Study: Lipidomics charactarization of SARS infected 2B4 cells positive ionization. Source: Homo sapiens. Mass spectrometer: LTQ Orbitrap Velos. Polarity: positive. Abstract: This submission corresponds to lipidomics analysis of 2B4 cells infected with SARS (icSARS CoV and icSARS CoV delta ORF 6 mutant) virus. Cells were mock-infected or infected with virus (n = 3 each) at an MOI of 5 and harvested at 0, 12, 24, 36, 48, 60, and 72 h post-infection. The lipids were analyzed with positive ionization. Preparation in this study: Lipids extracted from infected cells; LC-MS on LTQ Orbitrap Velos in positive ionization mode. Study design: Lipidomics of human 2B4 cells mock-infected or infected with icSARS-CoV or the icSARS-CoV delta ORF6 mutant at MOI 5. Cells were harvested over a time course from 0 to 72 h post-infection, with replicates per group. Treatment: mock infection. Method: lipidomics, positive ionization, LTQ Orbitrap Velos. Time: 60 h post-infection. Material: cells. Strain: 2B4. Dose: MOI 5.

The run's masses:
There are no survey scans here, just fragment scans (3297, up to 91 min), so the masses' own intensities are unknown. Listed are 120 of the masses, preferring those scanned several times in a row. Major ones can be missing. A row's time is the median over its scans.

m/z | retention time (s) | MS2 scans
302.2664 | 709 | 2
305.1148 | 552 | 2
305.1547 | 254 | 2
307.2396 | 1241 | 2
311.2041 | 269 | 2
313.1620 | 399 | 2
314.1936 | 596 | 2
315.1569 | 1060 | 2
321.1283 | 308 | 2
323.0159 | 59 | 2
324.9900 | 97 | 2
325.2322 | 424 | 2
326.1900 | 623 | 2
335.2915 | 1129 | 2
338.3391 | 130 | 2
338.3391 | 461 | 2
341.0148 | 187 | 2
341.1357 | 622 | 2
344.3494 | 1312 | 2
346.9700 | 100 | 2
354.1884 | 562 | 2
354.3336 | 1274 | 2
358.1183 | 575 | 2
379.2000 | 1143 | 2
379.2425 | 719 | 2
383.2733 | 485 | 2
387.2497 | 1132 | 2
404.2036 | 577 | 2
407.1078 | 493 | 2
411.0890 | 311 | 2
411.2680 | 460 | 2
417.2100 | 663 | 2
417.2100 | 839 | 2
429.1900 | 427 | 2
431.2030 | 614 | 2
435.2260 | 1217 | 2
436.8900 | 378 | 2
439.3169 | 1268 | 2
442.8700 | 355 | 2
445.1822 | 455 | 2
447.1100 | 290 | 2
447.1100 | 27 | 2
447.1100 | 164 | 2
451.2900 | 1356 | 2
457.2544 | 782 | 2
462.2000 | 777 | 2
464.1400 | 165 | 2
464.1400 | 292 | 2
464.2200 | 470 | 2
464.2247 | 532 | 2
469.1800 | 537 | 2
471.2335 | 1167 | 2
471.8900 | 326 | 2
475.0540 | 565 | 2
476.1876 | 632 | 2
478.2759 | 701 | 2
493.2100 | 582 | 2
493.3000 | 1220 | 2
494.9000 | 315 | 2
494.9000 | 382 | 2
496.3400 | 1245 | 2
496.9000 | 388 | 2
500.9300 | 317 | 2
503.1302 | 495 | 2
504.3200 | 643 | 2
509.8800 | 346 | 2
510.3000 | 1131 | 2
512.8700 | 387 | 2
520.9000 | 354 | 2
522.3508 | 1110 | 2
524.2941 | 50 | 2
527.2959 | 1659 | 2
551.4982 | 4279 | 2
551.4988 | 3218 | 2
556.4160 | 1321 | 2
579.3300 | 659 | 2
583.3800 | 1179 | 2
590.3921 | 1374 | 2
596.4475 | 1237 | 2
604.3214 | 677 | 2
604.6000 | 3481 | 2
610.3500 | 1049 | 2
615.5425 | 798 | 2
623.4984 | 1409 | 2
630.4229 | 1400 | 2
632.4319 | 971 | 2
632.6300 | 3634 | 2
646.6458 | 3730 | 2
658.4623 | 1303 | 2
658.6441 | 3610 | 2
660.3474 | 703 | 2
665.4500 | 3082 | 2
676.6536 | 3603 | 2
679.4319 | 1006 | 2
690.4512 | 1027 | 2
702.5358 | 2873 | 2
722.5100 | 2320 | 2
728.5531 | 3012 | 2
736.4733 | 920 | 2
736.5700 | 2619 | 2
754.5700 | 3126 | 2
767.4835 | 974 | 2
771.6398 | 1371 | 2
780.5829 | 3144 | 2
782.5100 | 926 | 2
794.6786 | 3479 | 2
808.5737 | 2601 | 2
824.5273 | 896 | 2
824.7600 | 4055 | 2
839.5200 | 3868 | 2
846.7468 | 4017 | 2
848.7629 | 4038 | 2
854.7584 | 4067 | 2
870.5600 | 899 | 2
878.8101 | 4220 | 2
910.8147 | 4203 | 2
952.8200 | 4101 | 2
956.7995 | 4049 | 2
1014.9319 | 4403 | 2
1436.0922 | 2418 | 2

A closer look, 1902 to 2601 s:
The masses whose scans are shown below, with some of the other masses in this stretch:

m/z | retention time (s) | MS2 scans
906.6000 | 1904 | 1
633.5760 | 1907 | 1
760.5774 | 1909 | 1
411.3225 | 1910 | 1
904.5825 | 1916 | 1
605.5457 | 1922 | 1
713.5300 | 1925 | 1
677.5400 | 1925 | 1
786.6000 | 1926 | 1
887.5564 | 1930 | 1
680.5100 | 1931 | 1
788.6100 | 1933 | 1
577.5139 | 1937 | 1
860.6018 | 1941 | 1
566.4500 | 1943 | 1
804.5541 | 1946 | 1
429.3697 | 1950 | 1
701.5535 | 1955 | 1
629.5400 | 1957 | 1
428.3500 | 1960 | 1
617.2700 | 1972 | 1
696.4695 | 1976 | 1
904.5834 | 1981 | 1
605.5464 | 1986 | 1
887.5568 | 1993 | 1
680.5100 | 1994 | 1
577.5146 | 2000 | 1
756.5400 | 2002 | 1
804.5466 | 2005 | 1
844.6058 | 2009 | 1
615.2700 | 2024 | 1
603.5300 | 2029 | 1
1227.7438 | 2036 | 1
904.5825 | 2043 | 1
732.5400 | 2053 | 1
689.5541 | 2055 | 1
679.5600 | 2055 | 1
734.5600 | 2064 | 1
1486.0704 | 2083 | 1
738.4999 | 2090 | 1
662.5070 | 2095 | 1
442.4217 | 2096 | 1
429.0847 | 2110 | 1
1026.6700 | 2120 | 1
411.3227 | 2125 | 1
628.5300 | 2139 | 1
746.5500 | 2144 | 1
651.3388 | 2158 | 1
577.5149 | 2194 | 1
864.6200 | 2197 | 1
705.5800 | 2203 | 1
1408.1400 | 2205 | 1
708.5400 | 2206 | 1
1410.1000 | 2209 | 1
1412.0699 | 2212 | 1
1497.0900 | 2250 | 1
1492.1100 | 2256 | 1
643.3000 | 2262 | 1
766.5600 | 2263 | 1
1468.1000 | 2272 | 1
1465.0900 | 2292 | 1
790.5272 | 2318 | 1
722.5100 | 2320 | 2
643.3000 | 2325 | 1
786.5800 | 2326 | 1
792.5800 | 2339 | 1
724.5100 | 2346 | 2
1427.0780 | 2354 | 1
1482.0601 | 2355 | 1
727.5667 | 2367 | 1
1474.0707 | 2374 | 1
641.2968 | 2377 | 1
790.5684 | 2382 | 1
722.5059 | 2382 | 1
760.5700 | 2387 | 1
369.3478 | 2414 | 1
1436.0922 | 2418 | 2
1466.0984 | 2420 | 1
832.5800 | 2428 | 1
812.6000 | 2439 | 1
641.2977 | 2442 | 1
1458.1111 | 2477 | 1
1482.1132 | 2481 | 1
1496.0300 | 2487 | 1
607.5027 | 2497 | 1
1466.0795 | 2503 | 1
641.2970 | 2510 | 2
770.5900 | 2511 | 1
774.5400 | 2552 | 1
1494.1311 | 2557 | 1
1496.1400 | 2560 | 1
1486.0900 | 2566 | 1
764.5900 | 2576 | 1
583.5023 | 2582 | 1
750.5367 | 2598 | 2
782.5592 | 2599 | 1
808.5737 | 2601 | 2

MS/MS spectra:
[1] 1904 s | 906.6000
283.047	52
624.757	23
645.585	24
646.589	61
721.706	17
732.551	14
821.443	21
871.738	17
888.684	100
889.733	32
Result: Best ion formula, uncertain: C47H89NO13P+.

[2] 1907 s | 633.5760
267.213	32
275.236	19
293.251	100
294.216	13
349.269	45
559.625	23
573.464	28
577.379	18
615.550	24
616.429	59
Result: Best ion formula, uncertain: C41H77O4+. A better scan would help confirm this.

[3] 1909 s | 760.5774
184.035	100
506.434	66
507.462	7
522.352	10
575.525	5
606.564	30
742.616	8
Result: Probably PC 34:1, C42H82NO8P, as [M+H]+. (p = 0.74).
Annotated peaks: 184.035: C8H8O5+•; 522.352: C26H53NO7P+

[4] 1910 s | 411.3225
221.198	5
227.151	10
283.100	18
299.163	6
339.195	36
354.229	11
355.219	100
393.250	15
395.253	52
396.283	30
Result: Best ion formula, uncertain: C28H43O2+. A better scan would help confirm this. Some main peaks are unassigned, so the spectrum may be mixed.

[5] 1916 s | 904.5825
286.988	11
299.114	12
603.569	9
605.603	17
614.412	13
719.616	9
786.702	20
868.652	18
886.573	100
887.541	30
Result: Best ion formula, uncertain: C47H87NO13P+. A better scan would help confirm this. (p = 0.74).
Annotated peaks: 286.988: C9H5NO10+•; 299.114: C17H17NO4+•; 614.412: C33H61NO7P+; 719.616: C45H83O6+; 886.573: C47H85NO12P+

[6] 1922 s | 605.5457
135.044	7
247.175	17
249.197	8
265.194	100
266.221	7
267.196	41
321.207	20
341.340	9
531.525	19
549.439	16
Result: The ion is C39H73O4+. A better scan would help confirm this.

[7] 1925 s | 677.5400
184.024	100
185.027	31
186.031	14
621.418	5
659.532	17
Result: Best ion formula, uncertain: C43H74NaO4+. This ion alone may not settle the call. Some main peaks are unassigned, so the spectrum may be mixed.

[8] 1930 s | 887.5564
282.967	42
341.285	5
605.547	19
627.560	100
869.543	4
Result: Ion C45H85NaO13P+, likely [M+Na]+ of C45H85O13P; structure open. A better scan would help confirm this. (p = 0.73).
Annotated peaks: 605.547: C39H73O4+; 869.543: C45H83NaO12P+

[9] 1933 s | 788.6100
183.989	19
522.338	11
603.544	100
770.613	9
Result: Best ion formula, uncertain: C44H87NO8P+. (p = 0.82) Class: Glycerophospholipids.

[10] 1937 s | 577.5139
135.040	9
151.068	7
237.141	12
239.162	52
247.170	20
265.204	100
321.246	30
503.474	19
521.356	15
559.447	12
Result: Best ion formula, uncertain: C37H69O4+. A better scan would help confirm this.

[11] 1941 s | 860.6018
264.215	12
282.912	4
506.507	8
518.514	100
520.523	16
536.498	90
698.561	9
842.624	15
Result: The ion is C46H86NO13+. A better scan would help confirm this.

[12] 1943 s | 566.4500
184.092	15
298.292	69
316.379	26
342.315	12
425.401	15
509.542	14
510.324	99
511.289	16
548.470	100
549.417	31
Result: The ion is C30H65NO6P+. A better scan would help confirm this.

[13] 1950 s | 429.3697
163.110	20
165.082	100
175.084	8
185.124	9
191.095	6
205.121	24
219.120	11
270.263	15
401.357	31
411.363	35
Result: The ion is C29H49O2+. A better scan would help confirm this.

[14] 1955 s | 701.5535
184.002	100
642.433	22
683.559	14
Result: Best ion formula, uncertain: C39H78N2O6P+. A better scan would help confirm this.

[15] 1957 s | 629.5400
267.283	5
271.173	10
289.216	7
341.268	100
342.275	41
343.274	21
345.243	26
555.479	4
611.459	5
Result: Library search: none. Ranked ion formulas (unconfirmed): C36H73N2O6+, score 0.13.

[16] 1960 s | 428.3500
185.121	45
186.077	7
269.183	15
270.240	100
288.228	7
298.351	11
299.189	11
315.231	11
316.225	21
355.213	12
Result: Best ion formula, uncertain: C28H46NO2+. A better scan would help confirm this.

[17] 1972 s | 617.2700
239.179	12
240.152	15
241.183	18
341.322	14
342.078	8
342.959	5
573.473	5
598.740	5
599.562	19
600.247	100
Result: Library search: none. Ranked ion formulas (unconfirmed): C32H40F3N4O3S+, score 0.17.

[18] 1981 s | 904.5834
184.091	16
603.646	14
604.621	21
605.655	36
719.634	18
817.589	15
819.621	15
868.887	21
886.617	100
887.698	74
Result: Best ion formula, uncertain: C47H87NO13P+. Some main peaks are unassigned, so the spectrum may be mixed.

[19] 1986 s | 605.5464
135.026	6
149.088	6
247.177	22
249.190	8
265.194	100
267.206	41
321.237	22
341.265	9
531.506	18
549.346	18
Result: Best ion formula, uncertain: C39H73O4+. A better scan would help confirm this.

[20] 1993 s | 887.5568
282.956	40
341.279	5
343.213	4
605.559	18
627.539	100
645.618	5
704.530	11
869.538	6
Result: Ion C45H85NaO13P+, likely [M+Na]+ of C45H85O13P; structure open. (p = 0.90). Class: Glycerophospholipids. A better scan would help confirm this.
Annotated peaks: 341.279: C22H38NaO+; 627.539: C36H77NaO4P+

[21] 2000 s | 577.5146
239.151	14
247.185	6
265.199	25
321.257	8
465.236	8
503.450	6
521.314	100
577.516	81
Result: Best ion formula, uncertain: C37H69O4+. A better scan would help confirm this. Some main peaks are unassigned, so the spectrum may be mixed.

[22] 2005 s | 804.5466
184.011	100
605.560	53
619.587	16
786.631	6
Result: Best ion formula, uncertain: C46H79NO8P+. A better scan would help confirm this. (p = 0.75).
Annotated peaks: 605.560: C43H73O+

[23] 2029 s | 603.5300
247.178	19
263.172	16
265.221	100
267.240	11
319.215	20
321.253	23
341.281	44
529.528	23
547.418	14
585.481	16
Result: Best ion formula, uncertain: C39H71O4+.

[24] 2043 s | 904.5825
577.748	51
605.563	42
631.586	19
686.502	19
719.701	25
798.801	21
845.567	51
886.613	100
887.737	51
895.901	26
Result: Best ion formula, uncertain: C47H87NO13P+. A better scan would help confirm this. Some main peaks are unassigned, so the spectrum may be mixed.

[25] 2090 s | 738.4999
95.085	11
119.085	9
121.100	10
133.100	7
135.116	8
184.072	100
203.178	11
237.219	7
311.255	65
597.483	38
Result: The ion is C41H73NO8P+. (p = 1.00). Class: Glycerophospholipids.
Annotated peaks: 95.085: C7H11+; 119.085: C9H11+; 121.100: C9H13+; 133.100: C10H13+; 135.116: C10H15+; 184.072: C5H15NO4P+; 203.178: C15H23+; 237.219: C16H29O+; 311.255: C19H35O3+; 597.483: C39H65O4+

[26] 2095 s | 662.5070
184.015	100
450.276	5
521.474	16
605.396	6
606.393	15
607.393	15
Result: Best ion formula, uncertain: C36H73NO7P+. A better scan would help confirm this. (p = 0.70).
Annotated peaks: 184.015: C7H7NO3P+

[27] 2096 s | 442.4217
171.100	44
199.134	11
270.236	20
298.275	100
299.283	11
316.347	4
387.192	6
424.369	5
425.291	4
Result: Best ion formula, uncertain: C27H56NO3+.

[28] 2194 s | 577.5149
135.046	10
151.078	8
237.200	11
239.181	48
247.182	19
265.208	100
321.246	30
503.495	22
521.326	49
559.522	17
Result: Best ion formula, uncertain: C37H69O4+. A better scan would help confirm this.

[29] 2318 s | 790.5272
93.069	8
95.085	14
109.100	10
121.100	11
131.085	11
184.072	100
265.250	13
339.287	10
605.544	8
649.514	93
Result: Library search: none. No formula scored well. By mass alone: 131.085 C10H11+, 121.100 C9H13+, 109.100 C8H13+, 95.085 C7H11+, 93.069 C7H9+.

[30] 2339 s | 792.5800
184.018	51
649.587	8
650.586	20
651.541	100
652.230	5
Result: Best ion formula, uncertain: C46H83NO7P+. A better scan would help confirm this. (p = 0.71).
Annotated peaks: 649.587: C45H77O2+; 651.541: C40H76O4P+

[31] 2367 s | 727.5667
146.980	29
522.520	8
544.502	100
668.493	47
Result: Ion C39H81N2NaO6P+, likely [M+Na]+ of C39H81N2O6P; structure open. (p = 0.94).
Annotated peaks: 146.980: C2H5NaO4P+; 522.520: C34H68NO2+; 544.502: C34H67NNaO2+; 668.493: C36H72NNaO6P+

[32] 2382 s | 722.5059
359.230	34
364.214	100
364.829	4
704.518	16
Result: Best ion formula, uncertain: C41H73NO7P+. A better scan would help confirm this. (p = 0.81).
Annotated peaks: 364.214: C21H33O3P+•

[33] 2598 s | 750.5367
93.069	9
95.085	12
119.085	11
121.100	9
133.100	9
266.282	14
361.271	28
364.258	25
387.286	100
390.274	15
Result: The ion is C43H77NO7P+. (p = 1.00). Class: Glycerophospholipids.
Annotated peaks: 93.069: C7H9+; 95.085: C7H11+; 119.085: C9H11+; 121.100: C9H13+; 133.100: C10H13+; 266.282: C18H36N+; 361.271: C23H37O3+; 364.258: C18H39NO4P+; 387.286: C25H39O3+; 390.274: C20H41NO4P+

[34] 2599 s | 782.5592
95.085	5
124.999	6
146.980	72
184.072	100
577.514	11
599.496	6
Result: The ion is C42H82NNaO8P+. (p = 0.97). Class: Glycerophospholipids.
Annotated peaks: 95.085: C7H11+; 146.980: C2H5NaO4P+; 599.496: C37H68NaO4+

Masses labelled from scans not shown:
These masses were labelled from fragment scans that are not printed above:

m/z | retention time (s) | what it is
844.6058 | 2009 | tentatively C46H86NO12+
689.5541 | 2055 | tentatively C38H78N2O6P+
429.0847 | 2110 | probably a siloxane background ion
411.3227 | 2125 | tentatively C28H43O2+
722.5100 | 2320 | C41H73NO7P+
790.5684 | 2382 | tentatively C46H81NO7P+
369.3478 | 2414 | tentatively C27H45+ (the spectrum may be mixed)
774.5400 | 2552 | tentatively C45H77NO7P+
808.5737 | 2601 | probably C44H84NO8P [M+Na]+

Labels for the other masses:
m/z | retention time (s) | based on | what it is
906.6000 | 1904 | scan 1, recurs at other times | tentatively C47H89NO13P+ (perhaps background, or a peak's tail)
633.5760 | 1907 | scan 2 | tentatively C41H77O4+
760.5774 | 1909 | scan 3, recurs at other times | likely PC 34:1, C42H82NO8P [M+H]+ (perhaps background, or a peak's tail)
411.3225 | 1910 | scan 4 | tentatively C28H43O2+ (the spectrum may be mixed)
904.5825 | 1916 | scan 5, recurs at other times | tentatively C47H87NO13P+ (perhaps background, or a peak's tail)
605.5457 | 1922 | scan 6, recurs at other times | probably C39H73O4+ (perhaps background, or a peak's tail)
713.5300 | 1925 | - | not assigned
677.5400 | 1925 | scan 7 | tentatively C43H74NaO4+ (the spectrum may be mixed)
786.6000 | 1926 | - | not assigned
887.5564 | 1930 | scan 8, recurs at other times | probably C45H85O13P [M+Na]+ (perhaps background, or a peak's tail)
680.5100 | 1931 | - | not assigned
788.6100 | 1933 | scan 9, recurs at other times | tentatively C44H87NO8P+ (perhaps background, or a peak's tail)
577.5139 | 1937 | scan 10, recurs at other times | tentatively C37H69O4+ (perhaps background, or a peak's tail)
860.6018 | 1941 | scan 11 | probably C46H86NO13+
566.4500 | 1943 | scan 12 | probably C30H65NO6P+
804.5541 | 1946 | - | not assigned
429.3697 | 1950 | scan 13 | probably C29H49O2+
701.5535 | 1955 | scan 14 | tentatively C39H78N2O6P+
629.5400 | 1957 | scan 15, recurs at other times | not assigned (perhaps background, or a peak's tail)
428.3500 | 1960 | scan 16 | tentatively C28H46NO2+
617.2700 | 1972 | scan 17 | not assigned
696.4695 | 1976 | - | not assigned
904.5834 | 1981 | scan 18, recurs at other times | tentatively C47H87NO13P+ (the spectrum may be mixed) (perhaps background, or a peak's tail)
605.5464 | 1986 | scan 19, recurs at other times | tentatively C39H73O4+ (perhaps background, or a peak's tail)
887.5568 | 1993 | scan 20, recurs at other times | probably C45H85O13P [M+Na]+ (perhaps background, or a peak's tail)
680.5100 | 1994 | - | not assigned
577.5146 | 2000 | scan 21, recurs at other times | tentatively C37H69O4+ (the spectrum may be mixed) (perhaps background, or a peak's tail)
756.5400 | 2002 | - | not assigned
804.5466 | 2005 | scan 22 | tentatively C46H79NO8P+
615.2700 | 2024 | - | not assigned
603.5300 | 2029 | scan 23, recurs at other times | tentatively C39H71O4+ (perhaps background, or a peak's tail)
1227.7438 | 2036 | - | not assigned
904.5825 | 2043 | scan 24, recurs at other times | tentatively C47H87NO13P+ (the spectrum may be mixed) (perhaps background, or a peak's tail)
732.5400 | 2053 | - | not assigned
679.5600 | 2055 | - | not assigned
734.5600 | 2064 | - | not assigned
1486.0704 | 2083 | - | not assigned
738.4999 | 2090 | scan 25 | C41H73NO8P+
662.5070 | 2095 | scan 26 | tentatively C36H73NO7P+
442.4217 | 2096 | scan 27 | tentatively C27H56NO3+
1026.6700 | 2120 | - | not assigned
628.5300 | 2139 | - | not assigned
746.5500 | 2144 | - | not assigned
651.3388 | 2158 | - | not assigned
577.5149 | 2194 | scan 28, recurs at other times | tentatively C37H69O4+ (perhaps background, or a peak's tail)
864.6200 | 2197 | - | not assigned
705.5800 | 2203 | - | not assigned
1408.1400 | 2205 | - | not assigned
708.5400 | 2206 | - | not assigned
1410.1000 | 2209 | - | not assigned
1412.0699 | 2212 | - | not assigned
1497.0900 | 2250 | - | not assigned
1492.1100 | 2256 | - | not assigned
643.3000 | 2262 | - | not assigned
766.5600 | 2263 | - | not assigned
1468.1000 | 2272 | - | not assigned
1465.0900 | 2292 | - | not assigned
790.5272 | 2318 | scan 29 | not assigned
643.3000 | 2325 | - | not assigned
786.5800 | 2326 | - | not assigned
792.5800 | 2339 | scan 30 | tentatively C46H83NO7P+
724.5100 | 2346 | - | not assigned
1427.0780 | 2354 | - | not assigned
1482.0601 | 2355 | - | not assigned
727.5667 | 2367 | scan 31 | probably C39H81N2O6P [M+Na]+
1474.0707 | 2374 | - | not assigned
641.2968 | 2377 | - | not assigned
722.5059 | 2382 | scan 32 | tentatively C41H73NO7P+
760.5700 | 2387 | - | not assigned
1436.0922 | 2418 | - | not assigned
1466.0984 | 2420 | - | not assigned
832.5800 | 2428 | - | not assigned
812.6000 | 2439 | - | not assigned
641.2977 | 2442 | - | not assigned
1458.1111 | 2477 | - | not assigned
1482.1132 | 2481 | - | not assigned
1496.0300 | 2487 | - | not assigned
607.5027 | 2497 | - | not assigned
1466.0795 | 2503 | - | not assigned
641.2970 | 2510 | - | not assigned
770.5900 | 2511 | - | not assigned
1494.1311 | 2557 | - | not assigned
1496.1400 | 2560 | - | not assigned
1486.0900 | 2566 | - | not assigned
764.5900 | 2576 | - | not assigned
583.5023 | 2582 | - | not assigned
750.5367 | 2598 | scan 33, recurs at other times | C43H77NO7P+ (perhaps background, or a peak's tail)
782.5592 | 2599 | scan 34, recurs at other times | C42H82NNaO8P+ (perhaps background, or a peak's tail)